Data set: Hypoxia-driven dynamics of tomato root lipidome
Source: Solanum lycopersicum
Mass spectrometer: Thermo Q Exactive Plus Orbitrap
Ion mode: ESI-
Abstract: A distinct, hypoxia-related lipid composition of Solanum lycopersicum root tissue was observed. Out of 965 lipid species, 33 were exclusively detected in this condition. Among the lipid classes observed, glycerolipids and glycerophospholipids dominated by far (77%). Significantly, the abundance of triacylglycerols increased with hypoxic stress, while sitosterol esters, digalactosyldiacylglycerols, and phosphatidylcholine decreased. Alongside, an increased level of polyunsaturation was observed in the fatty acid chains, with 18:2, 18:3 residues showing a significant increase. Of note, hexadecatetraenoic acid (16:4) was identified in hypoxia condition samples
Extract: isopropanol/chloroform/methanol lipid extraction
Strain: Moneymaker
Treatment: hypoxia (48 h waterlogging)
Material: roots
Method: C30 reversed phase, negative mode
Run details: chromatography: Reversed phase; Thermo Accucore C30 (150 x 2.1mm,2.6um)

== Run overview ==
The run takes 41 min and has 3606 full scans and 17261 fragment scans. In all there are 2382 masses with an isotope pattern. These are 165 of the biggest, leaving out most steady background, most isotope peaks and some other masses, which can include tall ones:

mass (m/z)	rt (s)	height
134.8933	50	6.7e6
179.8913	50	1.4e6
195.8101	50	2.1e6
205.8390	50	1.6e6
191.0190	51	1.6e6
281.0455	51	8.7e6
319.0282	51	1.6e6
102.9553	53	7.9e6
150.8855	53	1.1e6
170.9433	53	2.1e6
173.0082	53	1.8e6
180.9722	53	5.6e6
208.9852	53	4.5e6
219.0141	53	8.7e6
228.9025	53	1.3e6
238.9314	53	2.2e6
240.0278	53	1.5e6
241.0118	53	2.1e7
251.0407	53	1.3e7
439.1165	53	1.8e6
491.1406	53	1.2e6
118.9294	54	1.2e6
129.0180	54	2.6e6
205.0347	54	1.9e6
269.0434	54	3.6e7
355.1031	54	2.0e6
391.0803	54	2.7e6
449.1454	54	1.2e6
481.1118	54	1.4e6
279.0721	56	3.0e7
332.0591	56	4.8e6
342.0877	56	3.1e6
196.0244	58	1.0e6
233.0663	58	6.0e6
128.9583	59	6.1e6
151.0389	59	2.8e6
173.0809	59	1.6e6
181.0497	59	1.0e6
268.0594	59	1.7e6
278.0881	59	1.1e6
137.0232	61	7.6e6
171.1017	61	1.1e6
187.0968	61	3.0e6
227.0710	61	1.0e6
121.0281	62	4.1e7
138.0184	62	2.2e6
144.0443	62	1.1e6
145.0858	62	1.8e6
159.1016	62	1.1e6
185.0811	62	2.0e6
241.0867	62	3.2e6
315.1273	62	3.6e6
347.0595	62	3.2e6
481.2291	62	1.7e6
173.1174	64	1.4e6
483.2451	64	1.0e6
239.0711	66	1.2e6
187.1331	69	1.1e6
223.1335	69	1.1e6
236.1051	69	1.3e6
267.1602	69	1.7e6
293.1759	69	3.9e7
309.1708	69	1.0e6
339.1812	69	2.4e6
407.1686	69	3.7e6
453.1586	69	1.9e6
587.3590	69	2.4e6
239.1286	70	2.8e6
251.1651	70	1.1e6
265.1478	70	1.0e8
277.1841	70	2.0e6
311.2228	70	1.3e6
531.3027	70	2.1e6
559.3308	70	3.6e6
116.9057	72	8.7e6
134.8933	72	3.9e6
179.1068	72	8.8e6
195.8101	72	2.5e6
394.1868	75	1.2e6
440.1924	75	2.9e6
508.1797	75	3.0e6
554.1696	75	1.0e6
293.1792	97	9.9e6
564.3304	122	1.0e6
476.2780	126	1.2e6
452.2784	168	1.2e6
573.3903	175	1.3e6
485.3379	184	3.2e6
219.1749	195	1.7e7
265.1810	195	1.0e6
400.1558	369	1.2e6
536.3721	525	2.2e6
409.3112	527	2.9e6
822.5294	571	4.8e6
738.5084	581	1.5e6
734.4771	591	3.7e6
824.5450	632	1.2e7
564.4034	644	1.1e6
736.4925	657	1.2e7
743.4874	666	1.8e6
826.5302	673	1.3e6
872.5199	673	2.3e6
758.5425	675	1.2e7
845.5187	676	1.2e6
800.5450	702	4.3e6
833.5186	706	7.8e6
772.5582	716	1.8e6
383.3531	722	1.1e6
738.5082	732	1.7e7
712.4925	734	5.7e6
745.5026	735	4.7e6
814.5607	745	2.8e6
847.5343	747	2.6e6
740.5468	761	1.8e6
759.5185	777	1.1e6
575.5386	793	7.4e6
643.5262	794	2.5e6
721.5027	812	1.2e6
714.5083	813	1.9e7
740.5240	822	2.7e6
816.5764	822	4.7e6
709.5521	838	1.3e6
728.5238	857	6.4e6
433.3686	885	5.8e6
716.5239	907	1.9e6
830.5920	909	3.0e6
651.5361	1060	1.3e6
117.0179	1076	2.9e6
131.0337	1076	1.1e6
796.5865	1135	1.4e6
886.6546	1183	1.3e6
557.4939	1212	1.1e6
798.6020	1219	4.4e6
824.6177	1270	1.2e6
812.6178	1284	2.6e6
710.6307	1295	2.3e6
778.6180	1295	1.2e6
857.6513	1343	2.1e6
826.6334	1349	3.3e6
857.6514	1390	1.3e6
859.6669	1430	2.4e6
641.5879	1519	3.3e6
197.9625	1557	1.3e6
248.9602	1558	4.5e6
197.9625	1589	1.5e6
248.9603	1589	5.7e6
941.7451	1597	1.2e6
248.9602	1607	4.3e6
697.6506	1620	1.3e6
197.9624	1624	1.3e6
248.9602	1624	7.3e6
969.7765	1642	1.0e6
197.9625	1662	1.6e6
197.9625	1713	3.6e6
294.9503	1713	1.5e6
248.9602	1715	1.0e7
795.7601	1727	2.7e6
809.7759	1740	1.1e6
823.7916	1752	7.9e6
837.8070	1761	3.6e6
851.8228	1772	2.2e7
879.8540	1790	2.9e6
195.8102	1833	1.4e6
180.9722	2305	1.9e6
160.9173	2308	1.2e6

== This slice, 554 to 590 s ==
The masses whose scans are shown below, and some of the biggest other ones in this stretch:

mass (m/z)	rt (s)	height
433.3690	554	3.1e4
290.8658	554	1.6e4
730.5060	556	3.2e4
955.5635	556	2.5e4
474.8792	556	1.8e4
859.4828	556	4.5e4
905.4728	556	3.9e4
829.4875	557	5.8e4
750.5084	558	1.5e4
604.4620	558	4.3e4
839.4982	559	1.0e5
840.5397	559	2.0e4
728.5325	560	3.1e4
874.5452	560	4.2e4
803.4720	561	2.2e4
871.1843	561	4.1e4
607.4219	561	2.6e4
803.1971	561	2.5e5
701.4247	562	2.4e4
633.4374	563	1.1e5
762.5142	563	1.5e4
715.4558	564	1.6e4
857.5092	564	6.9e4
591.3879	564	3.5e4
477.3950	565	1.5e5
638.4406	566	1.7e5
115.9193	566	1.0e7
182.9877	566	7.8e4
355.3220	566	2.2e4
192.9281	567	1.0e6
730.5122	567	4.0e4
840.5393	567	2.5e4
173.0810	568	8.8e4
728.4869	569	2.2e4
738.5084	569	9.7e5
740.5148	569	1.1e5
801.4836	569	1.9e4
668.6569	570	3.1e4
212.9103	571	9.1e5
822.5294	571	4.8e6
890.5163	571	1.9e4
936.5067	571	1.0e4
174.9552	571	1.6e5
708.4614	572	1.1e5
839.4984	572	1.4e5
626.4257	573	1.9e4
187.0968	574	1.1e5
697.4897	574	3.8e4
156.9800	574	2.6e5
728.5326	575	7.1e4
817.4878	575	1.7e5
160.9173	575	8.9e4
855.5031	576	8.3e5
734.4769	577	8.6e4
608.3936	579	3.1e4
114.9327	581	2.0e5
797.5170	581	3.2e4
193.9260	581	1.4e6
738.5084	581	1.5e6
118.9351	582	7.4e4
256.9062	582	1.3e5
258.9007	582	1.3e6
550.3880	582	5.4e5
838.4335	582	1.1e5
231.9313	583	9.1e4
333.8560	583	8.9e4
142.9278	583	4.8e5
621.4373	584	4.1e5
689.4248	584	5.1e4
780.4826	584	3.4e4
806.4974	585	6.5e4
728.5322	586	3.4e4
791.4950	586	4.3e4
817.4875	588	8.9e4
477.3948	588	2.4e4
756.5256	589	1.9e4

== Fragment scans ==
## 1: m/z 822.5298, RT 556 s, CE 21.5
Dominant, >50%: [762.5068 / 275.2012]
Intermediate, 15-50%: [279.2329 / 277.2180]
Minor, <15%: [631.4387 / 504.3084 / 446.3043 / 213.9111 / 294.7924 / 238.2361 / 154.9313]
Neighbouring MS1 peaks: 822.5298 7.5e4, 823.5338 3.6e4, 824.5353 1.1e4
PC 36:6, C44H76NO8P, [M+HCOO]-; phosphatidylcholine by its class-specific fragments.
Annotated peaks:
  762.5068: C43H73NO8P- (C2H4O2 lost)
  504.3084: C25H47NO7P-
  446.3043: C23H45NO5P-
  279.2329: C18H31O2-
  277.2180: C18H29O2-
  275.2012: C18H27O2-

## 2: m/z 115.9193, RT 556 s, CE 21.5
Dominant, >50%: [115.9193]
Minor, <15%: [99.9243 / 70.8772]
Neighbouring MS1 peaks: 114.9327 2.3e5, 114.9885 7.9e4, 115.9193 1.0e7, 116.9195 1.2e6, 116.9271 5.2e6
Likely inorganic or metal-containing ion. This scan alone may not settle the call. Confidence 0.78.

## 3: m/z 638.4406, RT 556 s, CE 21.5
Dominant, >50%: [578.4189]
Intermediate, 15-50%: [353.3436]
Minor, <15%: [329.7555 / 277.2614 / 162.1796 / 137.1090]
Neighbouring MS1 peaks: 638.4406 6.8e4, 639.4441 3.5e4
Level 3: LPC 23:0 | C31H64NO7P | [M+HCOO]-.
Annotated peaks:
  578.4189: C30H61NO7P- (C2H4O2 lost)

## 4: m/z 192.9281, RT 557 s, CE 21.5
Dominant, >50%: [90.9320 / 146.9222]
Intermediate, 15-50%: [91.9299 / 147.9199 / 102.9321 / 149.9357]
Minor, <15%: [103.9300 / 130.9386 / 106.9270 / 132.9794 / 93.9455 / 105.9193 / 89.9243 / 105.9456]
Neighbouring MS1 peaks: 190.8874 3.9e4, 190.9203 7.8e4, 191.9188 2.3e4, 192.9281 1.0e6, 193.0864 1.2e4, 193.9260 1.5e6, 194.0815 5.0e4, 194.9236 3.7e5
Likely inorganic or metal-containing ion. Confidence 0.80.

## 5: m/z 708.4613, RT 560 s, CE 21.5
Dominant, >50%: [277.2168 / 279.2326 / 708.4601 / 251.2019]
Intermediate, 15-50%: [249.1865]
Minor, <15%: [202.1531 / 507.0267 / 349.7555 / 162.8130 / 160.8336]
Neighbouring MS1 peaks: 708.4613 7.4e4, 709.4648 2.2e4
Ion C39H67NO8P-, likely [M-H]- of C39H68NO8P; structure open. Confidence 0.99.
Annotated peaks:
  708.4601: C39H67NO8P- precursor
  279.2326: C18H31O2-
  277.2168: C18H29O2-
  251.2019: C16H27O2-
  249.1865: C16H25O2-

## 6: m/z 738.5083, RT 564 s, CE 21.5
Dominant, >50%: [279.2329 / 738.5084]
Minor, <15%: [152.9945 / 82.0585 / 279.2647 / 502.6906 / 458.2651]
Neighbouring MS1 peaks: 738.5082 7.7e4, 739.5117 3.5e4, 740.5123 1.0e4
Ion C41H73NO8P-, likely [M-H]- of C41H74NO8P; structure open. Confidence 0.97. Likely class: Glycerophospholipids.
Annotated peaks:
  738.5084: C41H73NO8P- precursor
  279.2329: C18H31O2-

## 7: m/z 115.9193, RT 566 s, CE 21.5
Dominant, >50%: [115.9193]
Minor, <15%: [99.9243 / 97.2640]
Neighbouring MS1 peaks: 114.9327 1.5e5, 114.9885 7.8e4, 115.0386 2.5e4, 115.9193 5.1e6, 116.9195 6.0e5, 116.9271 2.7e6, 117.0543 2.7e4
Likely inorganic or metal-containing ion. This scan alone may not settle the call. Confidence 0.78.

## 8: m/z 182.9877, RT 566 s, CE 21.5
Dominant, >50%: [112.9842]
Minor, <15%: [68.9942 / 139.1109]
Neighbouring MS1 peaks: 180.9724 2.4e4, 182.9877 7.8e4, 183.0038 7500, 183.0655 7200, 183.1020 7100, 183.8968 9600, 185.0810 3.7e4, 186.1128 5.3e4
Likely inorganic or metal-containing ion. This scan alone may not settle the call. Confidence 0.78.

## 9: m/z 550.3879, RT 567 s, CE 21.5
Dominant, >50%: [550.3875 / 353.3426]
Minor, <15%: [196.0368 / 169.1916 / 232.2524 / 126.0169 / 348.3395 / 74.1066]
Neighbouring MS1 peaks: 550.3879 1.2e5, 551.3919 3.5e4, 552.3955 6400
[M-H]- of LPE 23:0, C28H58NO7P (rule-based lipid annotation).
Annotated peaks:
  550.3875: C28H57NO7P- precursor
  353.3426: C23H45O2-

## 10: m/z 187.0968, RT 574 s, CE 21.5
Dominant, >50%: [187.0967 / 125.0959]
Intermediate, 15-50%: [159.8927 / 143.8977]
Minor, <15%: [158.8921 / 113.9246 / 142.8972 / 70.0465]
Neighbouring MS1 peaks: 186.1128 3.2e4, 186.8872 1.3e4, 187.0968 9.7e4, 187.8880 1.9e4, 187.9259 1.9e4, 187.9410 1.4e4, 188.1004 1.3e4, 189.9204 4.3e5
Likely inorganic or metal-containing ion. This scan alone may not settle the call. Confidence 0.78.

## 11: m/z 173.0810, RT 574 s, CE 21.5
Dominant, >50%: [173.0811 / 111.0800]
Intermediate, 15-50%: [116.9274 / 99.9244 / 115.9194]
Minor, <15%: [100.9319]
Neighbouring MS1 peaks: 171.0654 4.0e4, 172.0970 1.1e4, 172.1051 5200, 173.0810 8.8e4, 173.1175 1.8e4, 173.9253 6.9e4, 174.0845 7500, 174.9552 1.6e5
Likely inorganic or metal-containing ion. Confidence 0.80.

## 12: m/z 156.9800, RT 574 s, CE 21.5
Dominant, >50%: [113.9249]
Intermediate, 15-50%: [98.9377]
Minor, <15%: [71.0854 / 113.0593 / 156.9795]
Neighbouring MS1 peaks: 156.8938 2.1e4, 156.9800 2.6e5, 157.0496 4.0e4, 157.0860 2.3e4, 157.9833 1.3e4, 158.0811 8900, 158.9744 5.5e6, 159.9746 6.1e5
Likely inorganic or metal-containing ion. Confidence 0.80.

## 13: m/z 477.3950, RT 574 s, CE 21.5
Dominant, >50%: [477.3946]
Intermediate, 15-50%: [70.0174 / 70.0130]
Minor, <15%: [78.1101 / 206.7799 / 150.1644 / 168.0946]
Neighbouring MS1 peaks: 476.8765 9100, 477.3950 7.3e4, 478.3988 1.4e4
Tentative composition C30H53O4-. This scan alone may not settle the call.

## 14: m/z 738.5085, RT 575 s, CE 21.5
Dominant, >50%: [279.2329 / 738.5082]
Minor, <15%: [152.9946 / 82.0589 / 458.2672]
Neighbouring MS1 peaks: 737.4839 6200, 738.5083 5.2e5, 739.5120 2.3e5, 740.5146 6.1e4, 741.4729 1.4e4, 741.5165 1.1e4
Ion C41H73NO8P-, likely [M-H]- of C41H74NO8P; structure open. Confidence 1.00. Likely class: Glycerophospholipids.
Annotated peaks:
  738.5082: C41H73NO8P- precursor
  458.2672: C23H41NO6P-
  279.2329: C18H31O2-

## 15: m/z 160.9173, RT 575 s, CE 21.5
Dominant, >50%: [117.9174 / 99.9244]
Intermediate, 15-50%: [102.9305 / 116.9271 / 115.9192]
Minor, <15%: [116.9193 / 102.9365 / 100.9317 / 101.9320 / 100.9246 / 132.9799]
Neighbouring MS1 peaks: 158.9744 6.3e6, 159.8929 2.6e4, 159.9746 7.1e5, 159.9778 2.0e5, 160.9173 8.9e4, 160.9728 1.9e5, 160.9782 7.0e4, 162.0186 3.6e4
Likely inorganic or metal-containing ion. Confidence 0.80. The spectrum may be mixed.

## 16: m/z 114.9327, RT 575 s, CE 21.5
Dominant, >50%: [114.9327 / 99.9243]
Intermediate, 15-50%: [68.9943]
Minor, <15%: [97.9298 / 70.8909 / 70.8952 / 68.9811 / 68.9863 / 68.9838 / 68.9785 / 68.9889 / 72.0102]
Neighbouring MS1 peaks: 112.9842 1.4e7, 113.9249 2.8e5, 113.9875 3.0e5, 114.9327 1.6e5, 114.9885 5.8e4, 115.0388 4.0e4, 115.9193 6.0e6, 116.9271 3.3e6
Likely inorganic or metal-containing ion. This scan alone may not settle the call. Confidence 0.78.

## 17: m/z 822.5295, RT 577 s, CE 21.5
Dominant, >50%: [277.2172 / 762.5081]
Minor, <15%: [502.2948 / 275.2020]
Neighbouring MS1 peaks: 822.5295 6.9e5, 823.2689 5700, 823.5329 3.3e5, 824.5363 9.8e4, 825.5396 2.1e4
PC 18:3_18:3, C44H76NO8P, [M+HCOO]-; phosphatidylcholine by its class-specific fragments.
Annotated peaks:
  762.5081: C43H73NO8P- (C2H4O2 lost)
  502.2948: C25H45NO7P-
  277.2172: C18H29O2-

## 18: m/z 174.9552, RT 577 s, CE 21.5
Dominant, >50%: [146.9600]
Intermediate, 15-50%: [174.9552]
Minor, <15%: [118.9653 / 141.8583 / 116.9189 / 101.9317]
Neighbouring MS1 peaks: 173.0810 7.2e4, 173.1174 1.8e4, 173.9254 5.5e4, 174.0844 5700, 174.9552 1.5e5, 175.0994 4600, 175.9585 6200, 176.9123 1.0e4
Tentative composition C4ClN2O4-. Confidence 0.60.
Structure candidates for C4HClN2O4 [M-H]-, most likely first:
  28% 1-chloro-1,3-diazinane-2,4,5,6-tetrone, O=C1NC(=O)N(Cl)C(=O)C1=O
  72% other
Annotated peaks:
  174.9552: C4ClN2O4- precursor
  146.9600: C3ClN2O3- (CO lost)
  118.9653: C2ClN2O2- (C2O2 lost)

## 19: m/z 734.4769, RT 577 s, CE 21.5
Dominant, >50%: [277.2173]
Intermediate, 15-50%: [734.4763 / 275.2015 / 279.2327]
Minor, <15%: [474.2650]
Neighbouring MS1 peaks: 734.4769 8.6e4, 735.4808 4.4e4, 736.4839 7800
Ion C41H69NO8P-, likely [M-H]- of C41H70NO8P; structure open. Confidence 1.00.
Annotated peaks:
  734.4763: C41H69NO8P- precursor
  279.2327: C18H31O2-
  277.2173: C18H29O2-
  275.2015: C18H27O2-

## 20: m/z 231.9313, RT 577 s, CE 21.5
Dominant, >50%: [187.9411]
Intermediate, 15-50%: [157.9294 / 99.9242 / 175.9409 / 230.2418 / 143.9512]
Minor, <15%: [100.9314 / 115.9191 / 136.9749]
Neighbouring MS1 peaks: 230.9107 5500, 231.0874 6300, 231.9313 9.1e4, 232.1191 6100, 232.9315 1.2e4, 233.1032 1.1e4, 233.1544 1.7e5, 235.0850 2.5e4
Likely inorganic or metal-containing ion. Confidence 0.80.

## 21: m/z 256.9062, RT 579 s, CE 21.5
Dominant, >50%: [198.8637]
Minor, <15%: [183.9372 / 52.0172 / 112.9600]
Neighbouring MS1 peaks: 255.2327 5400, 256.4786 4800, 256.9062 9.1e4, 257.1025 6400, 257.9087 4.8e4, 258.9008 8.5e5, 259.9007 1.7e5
Likely inorganic or metal-containing ion. Confidence 0.65.

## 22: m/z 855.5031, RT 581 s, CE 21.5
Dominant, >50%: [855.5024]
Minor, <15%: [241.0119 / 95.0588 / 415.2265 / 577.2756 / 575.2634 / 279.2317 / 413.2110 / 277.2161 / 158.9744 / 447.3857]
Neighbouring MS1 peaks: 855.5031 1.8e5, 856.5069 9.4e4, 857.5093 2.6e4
PI 18:2_18:3, C45H77O13P, [M-H]-; phosphatidylinositol by its class-specific fragments.
Annotated peaks:
  855.5024: C45H76O13P- precursor
  575.2634: C27H44O11P-
  413.2110: C28H29O3-
  241.0119: C6H10O8P-

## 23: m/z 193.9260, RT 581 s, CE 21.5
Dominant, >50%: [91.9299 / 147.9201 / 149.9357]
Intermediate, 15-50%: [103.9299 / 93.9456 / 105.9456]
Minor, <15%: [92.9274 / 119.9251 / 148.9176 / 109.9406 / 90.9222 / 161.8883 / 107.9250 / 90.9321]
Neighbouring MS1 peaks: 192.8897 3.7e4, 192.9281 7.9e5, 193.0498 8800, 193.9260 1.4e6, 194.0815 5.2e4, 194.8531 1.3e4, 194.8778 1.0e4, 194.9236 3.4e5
Likely inorganic or metal-containing ion. Confidence 0.80.

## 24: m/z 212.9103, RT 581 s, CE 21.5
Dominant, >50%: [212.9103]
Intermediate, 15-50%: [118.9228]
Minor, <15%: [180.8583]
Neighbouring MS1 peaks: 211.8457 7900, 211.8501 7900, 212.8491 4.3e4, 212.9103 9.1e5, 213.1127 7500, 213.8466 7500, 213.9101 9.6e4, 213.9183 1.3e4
Likely inorganic or metal-containing ion. Confidence 0.80.

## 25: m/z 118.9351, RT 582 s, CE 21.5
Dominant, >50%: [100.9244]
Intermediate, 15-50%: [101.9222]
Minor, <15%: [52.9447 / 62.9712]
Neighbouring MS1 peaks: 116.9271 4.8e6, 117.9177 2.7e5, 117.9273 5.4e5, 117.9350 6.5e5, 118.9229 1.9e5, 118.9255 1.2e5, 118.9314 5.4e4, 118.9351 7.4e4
Likely inorganic or metal-containing ion. Confidence 0.80. The spectrum may be mixed.

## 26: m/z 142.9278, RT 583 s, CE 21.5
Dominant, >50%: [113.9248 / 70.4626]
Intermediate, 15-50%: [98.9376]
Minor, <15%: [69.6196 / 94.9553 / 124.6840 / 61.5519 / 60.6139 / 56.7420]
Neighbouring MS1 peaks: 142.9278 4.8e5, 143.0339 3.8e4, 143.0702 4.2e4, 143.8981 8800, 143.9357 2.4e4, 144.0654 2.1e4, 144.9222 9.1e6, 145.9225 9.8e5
Likely inorganic or metal-containing ion. This scan alone may not settle the call. Confidence 0.78.

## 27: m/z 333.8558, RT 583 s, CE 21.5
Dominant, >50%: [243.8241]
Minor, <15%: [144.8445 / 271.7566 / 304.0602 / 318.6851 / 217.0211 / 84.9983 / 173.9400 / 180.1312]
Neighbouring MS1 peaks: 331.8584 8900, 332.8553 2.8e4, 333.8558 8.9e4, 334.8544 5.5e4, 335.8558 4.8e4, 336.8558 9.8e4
Likely inorganic or metal-containing ion. Confidence 0.65.

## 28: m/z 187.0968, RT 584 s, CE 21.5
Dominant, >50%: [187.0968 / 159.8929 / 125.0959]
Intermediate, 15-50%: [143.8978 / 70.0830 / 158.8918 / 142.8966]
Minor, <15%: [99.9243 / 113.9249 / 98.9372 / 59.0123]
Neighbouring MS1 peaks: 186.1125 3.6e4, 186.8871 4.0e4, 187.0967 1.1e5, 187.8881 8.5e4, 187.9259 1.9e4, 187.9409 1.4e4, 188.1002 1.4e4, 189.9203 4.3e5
Likely inorganic or metal-containing ion. This scan alone may not settle the call. Confidence 0.78.

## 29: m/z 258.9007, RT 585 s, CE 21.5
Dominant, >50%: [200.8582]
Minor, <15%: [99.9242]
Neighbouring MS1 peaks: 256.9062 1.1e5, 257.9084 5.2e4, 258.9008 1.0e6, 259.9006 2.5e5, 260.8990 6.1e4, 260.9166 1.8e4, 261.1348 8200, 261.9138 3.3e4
Likely inorganic or metal-containing ion. This scan alone may not settle the call. Confidence 0.78.

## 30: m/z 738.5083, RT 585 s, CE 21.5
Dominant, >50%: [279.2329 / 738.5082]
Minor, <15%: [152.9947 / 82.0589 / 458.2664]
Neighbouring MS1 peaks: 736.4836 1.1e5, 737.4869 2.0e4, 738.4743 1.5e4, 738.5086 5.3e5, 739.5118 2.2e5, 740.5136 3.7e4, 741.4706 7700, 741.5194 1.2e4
Ion C41H73NO8P-, likely [M-H]- of C41H74NO8P; structure open. Confidence 0.99.
Annotated peaks:
  738.5082: C41H73NO8P- precursor
  458.2664: C23H41NO6P-
  279.2329: C18H31O2-

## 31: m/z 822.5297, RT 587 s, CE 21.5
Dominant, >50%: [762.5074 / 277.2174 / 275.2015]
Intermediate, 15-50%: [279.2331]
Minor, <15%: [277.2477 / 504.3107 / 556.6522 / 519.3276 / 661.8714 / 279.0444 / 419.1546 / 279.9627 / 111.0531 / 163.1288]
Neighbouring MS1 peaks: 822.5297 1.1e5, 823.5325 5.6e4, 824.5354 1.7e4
Lipid: PC 36:6 (C44H76NO8P, [M+HCOO]-).
Annotated peaks:
  762.5074: C43H73NO8P- (C2H4O2 lost)
  504.3107: C25H47NO7P-
  279.2331: C18H31O2-
  277.2174: C18H29O2-
  275.2015: C18H27O2-

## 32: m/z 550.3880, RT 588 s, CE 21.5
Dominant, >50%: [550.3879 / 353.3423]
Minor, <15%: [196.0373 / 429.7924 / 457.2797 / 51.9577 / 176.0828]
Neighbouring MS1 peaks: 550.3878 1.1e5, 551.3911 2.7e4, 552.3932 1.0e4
Lipid: LPE 23:0 (C28H58NO7P, [M-H]-). Branching and the place of the chain on the backbone are not determined.
Annotated peaks:
  550.3879: C28H57NO7P- precursor
  353.3423: C23H45O2-
  196.0373: C5H11NO5P-

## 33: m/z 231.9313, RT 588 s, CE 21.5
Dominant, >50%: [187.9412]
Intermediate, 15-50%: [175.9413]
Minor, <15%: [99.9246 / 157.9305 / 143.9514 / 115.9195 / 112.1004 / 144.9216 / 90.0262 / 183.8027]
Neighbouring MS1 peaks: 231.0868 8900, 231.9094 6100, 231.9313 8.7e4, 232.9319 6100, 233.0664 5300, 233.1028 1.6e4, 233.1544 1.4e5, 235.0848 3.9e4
Likely inorganic or metal-containing ion. Confidence 0.80.

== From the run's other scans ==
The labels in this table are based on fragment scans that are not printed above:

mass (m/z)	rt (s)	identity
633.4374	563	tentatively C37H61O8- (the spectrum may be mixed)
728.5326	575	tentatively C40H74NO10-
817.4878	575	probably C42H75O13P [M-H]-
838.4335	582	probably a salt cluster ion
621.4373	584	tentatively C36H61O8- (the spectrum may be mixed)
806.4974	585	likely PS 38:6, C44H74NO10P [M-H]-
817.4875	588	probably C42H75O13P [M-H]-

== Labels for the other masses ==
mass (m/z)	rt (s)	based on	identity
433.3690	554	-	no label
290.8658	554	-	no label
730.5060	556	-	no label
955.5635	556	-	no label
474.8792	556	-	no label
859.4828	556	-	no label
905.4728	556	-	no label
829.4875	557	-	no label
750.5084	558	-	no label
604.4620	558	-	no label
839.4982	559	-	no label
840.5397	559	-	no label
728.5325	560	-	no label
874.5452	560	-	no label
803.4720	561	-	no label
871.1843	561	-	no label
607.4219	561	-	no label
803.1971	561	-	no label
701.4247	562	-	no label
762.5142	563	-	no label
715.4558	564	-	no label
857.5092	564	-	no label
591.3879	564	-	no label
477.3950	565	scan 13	tentatively C30H53O4-
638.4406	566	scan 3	LPC 23:0, C31H64NO7P [M+HCOO]-
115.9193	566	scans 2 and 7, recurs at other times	probably an inorganic or metal-containing ion (perhaps background, or a peak's tail)
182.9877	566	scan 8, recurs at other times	probably an inorganic or metal-containing ion (perhaps background, or a peak's tail)
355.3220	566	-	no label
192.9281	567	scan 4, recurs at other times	probably an inorganic or metal-containing ion (perhaps background, or a peak's tail)
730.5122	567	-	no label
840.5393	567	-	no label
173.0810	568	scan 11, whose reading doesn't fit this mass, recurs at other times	no label (perhaps background, or a peak's tail)
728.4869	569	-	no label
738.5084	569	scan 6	probably C41H74NO8P [M-H]-
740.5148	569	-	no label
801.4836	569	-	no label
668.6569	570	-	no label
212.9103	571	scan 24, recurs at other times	probably an inorganic or metal-containing ion (perhaps background, or a peak's tail)
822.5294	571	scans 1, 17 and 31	PC 36:6, C44H76NO8P [M+HCOO]-
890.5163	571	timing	probably [M+HCOO+HCOONa]- of the molecule that gives 822.5294 (PC 36:6)
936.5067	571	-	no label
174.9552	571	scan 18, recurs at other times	tentatively C4ClN2O4- (perhaps background, or a peak's tail)
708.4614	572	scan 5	probably C39H68NO8P [M-H]-
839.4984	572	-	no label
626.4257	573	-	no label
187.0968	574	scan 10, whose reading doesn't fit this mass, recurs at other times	no label (perhaps background, or a peak's tail)
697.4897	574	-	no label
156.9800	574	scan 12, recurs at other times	probably an inorganic or metal-containing ion (perhaps background, or a peak's tail)
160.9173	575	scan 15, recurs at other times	probably an inorganic or metal-containing ion (perhaps background, or a peak's tail)
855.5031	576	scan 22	PI 18:2_18:3, C45H77O13P [M-H]-
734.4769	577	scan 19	probably C41H70NO8P [M-H]-
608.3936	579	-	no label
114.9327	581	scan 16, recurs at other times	probably an inorganic or metal-containing ion (perhaps background, or a peak's tail)
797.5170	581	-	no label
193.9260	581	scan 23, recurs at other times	probably an inorganic or metal-containing ion (perhaps background, or a peak's tail)
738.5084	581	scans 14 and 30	probably C41H74NO8P [M-H]-
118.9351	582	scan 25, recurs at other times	probably an inorganic or metal-containing ion (perhaps background, or a peak's tail)
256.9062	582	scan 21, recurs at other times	probably an inorganic or metal-containing ion (perhaps background, or a peak's tail)
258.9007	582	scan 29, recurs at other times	probably an inorganic or metal-containing ion (perhaps background, or a peak's tail)
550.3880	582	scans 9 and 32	LPE 23:0, C28H58NO7P [M-H]-
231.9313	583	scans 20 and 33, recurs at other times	probably an inorganic or metal-containing ion (perhaps background, or a peak's tail)
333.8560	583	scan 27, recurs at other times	probably an inorganic or metal-containing ion (perhaps background, or a peak's tail)
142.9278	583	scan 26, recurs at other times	probably an inorganic or metal-containing ion (perhaps background, or a peak's tail)
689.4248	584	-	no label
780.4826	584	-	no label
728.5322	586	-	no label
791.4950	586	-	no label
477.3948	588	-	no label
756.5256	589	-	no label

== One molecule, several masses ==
- At 571 s, 2 masses probably come from one molecule, PC 36:6 (C44H76NO8P): 822.5294 [M+HCOO]- and 890.5163 [M+HCOO+HCOONa]-.